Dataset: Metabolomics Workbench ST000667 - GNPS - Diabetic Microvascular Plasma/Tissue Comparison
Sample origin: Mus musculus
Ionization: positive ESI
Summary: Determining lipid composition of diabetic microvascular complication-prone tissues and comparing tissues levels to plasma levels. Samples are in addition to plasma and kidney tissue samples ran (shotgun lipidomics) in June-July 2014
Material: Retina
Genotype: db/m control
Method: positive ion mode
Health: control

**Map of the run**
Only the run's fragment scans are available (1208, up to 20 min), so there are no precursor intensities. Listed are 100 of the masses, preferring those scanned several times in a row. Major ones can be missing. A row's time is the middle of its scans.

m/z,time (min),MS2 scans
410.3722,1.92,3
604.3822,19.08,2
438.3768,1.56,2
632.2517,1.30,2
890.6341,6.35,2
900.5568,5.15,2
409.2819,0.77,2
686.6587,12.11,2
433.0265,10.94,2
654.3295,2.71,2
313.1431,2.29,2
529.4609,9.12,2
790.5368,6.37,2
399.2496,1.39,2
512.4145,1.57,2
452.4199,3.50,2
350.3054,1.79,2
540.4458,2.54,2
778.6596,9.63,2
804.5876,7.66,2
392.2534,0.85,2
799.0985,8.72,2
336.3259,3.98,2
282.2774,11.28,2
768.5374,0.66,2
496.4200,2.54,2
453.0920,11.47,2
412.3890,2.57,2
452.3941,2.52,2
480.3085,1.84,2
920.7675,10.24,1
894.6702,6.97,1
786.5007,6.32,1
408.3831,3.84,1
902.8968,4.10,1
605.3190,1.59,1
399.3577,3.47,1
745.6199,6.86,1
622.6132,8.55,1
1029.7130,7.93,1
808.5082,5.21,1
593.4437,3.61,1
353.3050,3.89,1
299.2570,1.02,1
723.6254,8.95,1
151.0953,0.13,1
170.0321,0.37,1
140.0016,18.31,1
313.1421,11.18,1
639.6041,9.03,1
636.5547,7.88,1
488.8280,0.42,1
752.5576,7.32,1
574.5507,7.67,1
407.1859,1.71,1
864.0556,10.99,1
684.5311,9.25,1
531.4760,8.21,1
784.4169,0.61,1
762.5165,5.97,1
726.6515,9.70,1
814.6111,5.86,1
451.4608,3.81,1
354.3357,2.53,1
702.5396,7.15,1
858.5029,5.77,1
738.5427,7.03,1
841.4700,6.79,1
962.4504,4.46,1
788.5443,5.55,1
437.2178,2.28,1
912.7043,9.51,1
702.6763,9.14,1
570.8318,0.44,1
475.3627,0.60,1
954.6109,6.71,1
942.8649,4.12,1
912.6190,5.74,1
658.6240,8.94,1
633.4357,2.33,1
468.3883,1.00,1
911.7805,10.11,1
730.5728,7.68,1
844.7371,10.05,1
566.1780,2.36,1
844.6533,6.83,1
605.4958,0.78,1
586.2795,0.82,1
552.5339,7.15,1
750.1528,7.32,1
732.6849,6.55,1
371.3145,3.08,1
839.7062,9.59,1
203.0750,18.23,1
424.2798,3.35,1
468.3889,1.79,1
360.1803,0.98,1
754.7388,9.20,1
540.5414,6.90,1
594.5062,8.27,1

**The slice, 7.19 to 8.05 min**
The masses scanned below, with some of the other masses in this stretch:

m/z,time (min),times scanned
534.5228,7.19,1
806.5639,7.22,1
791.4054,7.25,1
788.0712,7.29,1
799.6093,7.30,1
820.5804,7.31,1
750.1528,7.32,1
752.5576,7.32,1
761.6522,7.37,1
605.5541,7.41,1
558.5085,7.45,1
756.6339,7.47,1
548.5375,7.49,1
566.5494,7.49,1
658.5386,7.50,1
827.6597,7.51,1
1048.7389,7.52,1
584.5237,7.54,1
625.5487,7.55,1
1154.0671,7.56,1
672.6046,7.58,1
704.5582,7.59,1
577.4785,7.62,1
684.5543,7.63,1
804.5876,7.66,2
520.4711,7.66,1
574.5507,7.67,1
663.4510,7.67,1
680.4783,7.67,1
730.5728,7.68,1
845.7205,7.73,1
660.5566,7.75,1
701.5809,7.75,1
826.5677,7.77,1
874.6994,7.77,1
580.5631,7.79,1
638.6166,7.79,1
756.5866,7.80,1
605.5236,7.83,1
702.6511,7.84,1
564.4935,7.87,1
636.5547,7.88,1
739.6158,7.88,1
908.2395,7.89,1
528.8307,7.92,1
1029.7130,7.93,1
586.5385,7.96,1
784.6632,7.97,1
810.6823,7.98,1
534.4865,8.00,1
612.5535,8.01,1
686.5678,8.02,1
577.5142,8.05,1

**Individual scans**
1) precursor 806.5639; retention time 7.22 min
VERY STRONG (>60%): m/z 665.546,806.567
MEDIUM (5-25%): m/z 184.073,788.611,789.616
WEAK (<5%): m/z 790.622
Composition C46H81NO8P+; not identified further. This scan alone may not settle the call.

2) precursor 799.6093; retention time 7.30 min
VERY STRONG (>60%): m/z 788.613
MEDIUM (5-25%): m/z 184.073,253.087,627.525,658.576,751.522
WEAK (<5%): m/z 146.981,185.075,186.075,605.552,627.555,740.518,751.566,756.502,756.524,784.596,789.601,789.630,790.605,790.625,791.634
Ion formula probably C43H89KN2O6P+. Another ion of the same compound would help confirm this. Much of the strong signal is not assigned to this ion.

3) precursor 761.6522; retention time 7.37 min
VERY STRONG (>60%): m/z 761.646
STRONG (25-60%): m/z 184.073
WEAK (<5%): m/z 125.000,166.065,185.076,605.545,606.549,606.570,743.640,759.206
Fragments are those of a sphingomyelin. Mass fits SM 38:0;O2, C43H89N2O6P, as [M+H]+. Only the total of carbons and double bonds is known.
Annotated peaks:
184.073 = C5H15NO4P+
761.646 = precursor

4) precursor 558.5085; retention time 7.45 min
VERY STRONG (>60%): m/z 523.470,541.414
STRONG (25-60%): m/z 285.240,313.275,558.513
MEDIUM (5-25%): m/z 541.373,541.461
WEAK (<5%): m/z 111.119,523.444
DG 14:0_16:0, C33H64O5, [M+NH4]+; diacylglycerol by its class-specific fragments.
Annotated peaks:
313.275 = C19H37O3+
523.470 = C33H63O4+ (loss of H2O + NH3)
558.513 = precursor

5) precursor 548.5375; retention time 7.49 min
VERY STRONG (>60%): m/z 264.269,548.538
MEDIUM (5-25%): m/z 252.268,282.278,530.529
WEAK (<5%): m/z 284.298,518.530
Composition C36H70NO2+; not identified further. Estimated probability 1.00. Likely class: Sphingolipids.
Annotated peaks:
252.268 = C17H34N+
264.269 = C18H34N+
282.278 = C18H36NO+
530.529 = C36H68NO+ (loss of H2O)
548.538 = precursor

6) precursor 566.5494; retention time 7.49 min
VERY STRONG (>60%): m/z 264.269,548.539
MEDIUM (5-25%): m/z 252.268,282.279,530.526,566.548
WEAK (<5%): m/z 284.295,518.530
[M+H]+ of Cer 18:1;O2/18:0, C36H71NO3 (rule-based lipid annotation). Double-bond positions are not determined.
Annotated peaks:
252.268 = C17H34N+
264.269 = C18H34N+
282.279 = C18H36NO+
530.526 = C36H68NO+ (loss of 2 H2O)
548.539 = C36H70NO2+ (loss of H2O)
566.548 = precursor

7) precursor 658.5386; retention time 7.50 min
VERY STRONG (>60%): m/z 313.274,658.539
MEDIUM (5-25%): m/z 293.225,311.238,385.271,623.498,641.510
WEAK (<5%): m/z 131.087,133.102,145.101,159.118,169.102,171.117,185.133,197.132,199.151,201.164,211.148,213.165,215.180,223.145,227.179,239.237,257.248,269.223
Lipid: DG 16:0_22:6 (C41H68O5, [M+NH4]+). Double-bond positions are not determined.
Annotated peaks:
293.225 = C22H29+
311.238 = C22H31O+
313.274 = C19H37O3+
385.271 = C25H37O3+
641.510 = C41H69O5+ (loss of NH3)
658.539 = precursor

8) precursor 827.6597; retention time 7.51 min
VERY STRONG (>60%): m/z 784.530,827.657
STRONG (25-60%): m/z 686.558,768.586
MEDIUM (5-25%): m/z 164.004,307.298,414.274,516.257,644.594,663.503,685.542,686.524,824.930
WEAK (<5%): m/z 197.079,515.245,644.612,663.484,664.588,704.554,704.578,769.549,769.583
Ion formula probably C48H91O10+. Another ion of the same compound would help confirm this.

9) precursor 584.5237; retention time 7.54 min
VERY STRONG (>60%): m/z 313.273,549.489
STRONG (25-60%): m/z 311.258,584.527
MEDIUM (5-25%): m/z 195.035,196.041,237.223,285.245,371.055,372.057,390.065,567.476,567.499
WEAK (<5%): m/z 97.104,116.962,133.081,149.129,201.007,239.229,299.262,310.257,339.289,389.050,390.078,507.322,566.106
Lipid: DG 16:0_16:1 (C35H66O5, [M+NH4]+). Chain lengths come from the fragments; sn-positions and double-bond positions are open.
Annotated peaks:
311.258 = C19H35O3+
313.273 = C19H37O3+
549.489 = C35H65O4+ (loss of H2O + NH3)
567.499 = C35H67O5+ (loss of NH3)
584.527 = precursor

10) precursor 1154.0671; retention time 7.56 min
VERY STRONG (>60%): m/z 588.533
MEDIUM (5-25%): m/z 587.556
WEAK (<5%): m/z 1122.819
Comes out with scan 6, and the two masses fit one molecule, C36H71NO3, as [M+H]+ there and [2M+Na]+ here. So this ion is probably C72H142N2NaO6+.

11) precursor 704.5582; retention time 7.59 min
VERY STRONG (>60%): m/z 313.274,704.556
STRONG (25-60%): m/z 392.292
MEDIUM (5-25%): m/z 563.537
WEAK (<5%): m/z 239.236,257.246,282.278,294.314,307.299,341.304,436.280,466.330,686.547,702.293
C39H79NO7P+; most likely C39H78NO7P as [M+H]+. No structure assigned. Estimated probability 1.00. Likely class: Glycerophospholipids.
Annotated peaks:
294.314 = C20H40N+
307.299 = C21H39O+
313.274 = C19H37O3+
392.292 = C20H43NO4P+
436.280 = C21H43NO6P+
563.537 = C37H71O3+
704.556 = precursor

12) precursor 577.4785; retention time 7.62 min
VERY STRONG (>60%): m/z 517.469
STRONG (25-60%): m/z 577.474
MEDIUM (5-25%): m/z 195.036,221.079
Composition C34H66NaO5+; not identified further. Another ion of the same compound would help confirm this.

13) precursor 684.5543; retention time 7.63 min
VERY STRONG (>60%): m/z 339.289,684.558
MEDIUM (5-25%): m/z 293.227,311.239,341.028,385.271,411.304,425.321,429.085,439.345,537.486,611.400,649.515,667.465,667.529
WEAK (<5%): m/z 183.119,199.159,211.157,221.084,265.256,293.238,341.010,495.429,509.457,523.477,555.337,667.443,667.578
Lipid: DG 18:1_22:6 (C43H70O5, [M+NH4]+). Chain lengths come from the fragments; sn-positions and double-bond positions are open.
Annotated peaks:
293.227 = C22H29+
339.289 = C21H39O3+
385.271 = C25H37O3+
537.486 = C34H65O4+
649.515 = C43H69O4+ (loss of H2O + NH3)
667.529 = C43H71O5+ (loss of NH3)
684.558 = precursor

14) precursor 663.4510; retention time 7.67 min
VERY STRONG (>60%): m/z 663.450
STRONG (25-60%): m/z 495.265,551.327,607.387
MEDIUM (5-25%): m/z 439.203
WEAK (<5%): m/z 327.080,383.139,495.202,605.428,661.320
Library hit: Tris(2,4-di-tert-butylphenyl)phosphate; C42H63O4P; [M+H]+; C(C)(C)(C)c1cc(C(C)(C)C)ccc1OP(=O)(Oc1ccc(C(C)(C)C)cc1C(C)(C)C)Oc1ccc(C(C)(C)C)cc1C(C)(C)C. Isomers are not excluded. Compound class: Organic acids and derivatives > Organic phosphoric acids and derivatives.
Annotated peaks:
383.139 = C22H24O4P+
439.203 = C26H32O4P+
495.265 = C30H40O4P+
551.327 = C34H48O4P+
607.387 = C38H56O4P+ (loss of C4H8)
663.450 = precursor

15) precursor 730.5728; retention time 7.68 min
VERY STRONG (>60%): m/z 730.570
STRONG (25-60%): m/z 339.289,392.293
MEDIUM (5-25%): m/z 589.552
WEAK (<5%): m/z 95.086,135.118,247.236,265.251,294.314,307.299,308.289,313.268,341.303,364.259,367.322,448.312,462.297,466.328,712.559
C41H81NO7P+; most likely C41H80NO7P as [M+H]+. No structure assigned. Estimated probability 1.00. Likely class: Glycerophospholipids.
Annotated peaks:
307.299 = C21H39O+
339.289 = C21H39O3+
367.322 = C23H43O3+
462.297 = C23H45NO6P+
589.552 = C39H73O3+
730.570 = precursor

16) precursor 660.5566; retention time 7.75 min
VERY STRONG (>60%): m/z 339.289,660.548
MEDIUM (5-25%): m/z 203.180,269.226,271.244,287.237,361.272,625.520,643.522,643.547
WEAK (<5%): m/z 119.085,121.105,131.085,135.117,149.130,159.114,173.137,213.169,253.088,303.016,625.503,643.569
Lipid: DG 18:1_20:4 (C41H70O5, [M+NH4]+). Double-bond positions are not determined.
Annotated peaks:
203.180 = C15H23+
269.226 = C20H29+
287.237 = C20H31O+
339.289 = C21H39O3+
361.272 = C23H37O3+
625.520 = C41H69O4+ (loss of H2O + NH3)
660.548 = precursor

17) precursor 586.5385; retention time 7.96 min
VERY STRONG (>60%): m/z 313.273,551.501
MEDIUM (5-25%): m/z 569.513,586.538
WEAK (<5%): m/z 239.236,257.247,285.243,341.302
[M+NH4]+ of DG 16:0_16:0, C35H68O5 (rule-based lipid annotation).
Annotated peaks:
313.273 = C19H37O3+
551.501 = C35H67O4+ (loss of H2O + NH3)
569.513 = C35H69O5+ (loss of NH3)
586.538 = precursor

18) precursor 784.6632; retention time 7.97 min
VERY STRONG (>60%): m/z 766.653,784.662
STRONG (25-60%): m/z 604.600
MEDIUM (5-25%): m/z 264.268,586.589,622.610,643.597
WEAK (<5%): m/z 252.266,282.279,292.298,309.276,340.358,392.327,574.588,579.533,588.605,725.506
C46H90NO8+; most likely C46H89NO8 as [M+H]+. No structure assigned. Estimated probability 1.00. Likely class: Sphingolipids.
Annotated peaks:
264.268 = C18H34N+
586.589 = C40H76NO+
604.600 = C40H78NO2+
622.610 = C40H80NO3+
766.653 = C46H88NO7+ (loss of H2O)
784.662 = precursor

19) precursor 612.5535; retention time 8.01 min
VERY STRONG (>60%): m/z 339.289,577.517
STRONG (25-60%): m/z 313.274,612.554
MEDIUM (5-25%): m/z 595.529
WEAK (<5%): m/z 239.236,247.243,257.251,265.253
diacylglycerol; DG 16:0_18:1; C37H70O5; [M+NH4]+.
Annotated peaks:
313.274 = C19H37O3+
339.289 = C21H39O3+
577.517 = C37H69O4+ (loss of H2O + NH3)
595.529 = C37H71O5+ (loss of NH3)
612.554 = precursor

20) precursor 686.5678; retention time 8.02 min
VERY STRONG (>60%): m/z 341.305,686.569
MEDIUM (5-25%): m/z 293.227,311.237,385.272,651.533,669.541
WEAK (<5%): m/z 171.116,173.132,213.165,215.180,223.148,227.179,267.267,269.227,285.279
Fragments are those of a diacylglycerol. Mass fits DG 18:0_22:6, C43H72O5, as [M+NH4]+.
Annotated peaks:
293.227 = C22H29+
311.237 = C22H31O+
341.305 = C21H41O3+
385.272 = C25H37O3+
651.533 = C43H71O4+ (loss of H2O + NH3)
669.541 = C43H73O5+ (loss of NH3)
686.569 = precursor

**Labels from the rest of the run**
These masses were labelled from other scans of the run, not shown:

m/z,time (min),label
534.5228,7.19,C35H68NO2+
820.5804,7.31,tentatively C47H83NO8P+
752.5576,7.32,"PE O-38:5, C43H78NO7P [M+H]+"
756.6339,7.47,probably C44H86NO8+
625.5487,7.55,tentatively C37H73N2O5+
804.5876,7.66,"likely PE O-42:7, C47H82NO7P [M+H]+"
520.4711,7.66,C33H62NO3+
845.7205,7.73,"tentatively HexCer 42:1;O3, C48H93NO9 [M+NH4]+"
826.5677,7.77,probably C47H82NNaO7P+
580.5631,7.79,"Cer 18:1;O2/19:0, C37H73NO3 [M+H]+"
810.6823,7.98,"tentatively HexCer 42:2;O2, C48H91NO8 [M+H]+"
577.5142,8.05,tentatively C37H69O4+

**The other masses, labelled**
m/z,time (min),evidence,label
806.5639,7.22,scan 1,probably C46H81NO8P+
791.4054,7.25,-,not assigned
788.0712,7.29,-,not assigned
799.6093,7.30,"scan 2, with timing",probably [M+K]+ of the molecule that gives 761.6522 (SM 38:0;O2)
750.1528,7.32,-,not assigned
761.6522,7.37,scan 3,"SM 38:0;O2, C43H89N2O6P [M+H]+"
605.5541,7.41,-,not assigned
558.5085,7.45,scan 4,"DG 14:0_16:0, C33H64O5 [M+NH4]+"
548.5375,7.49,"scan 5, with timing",probably [M+H-H2O]+ of the molecule that gives 566.5494 (Cer 18:1;O2/18:0)
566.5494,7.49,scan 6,"Cer 18:1;O2/18:0, C36H71NO3 [M+H]+"
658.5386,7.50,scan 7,"DG 16:0_22:6, C41H68O5 [M+NH4]+"
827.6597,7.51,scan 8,tentatively C48H91O10+
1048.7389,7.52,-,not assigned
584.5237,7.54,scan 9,"DG 16:0_16:1, C35H66O5 [M+NH4]+"
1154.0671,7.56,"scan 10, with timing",probably [2M+Na]+ of the molecule that gives 566.5494 (Cer 18:1;O2/18:0)
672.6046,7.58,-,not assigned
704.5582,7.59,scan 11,probably C39H78NO7P [M+H]+
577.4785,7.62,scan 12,probably C34H66NaO5+
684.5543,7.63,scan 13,"DG 18:1_22:6, C43H70O5 [M+NH4]+"
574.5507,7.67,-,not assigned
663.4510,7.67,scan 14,"putatively Tris(2,4-di-tert-butylphenyl)phosphate, C42H63O4P [M+H]+, usually a lab contaminant"
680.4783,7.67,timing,"probably [M+NH4]+ of the molecule that gives 663.4510 (putatively Tris(2,4-di-tert-butylphenyl)phosphate), usually a lab contaminant"
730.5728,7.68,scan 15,probably C41H80NO7P [M+H]+
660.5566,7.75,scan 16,"DG 18:1_20:4, C41H70O5 [M+NH4]+"
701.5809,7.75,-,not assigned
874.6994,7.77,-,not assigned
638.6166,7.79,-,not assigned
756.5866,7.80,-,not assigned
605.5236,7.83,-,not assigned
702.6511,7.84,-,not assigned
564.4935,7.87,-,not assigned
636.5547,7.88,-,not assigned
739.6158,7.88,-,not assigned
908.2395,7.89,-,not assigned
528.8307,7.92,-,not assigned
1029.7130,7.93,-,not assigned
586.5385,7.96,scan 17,"DG 16:0_16:0, C35H68O5 [M+NH4]+"
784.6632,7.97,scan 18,probably C46H89NO8 [M+H]+
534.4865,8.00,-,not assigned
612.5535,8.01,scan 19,"DG 16:0_18:1, C37H70O5 [M+NH4]+"
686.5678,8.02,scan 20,"DG 18:0_22:6, C43H72O5 [M+NH4]+"

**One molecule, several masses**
- At 7.37 min, 2 masses probably come from one molecule, SM 38:0;O2 (C43H89N2O6P): 761.6522 [M+H]+ and 799.6093 [M+K]+.
- At 7.49 min, 3 masses probably come from one molecule, Cer 18:1;O2/18:0 (C36H71NO3): 566.5494 [M+H]+, 548.5375 [M+H-H2O]+ and 1154.0671 [2M+Na]+.
- At 7.67 min, 2 masses probably come from one molecule, putatively Tris(2,4-di-tert-butylphenyl)phosphate (C42H63O4P), usually a lab contaminant: 663.4510 [M+H]+ and 680.4783 [M+NH4]+.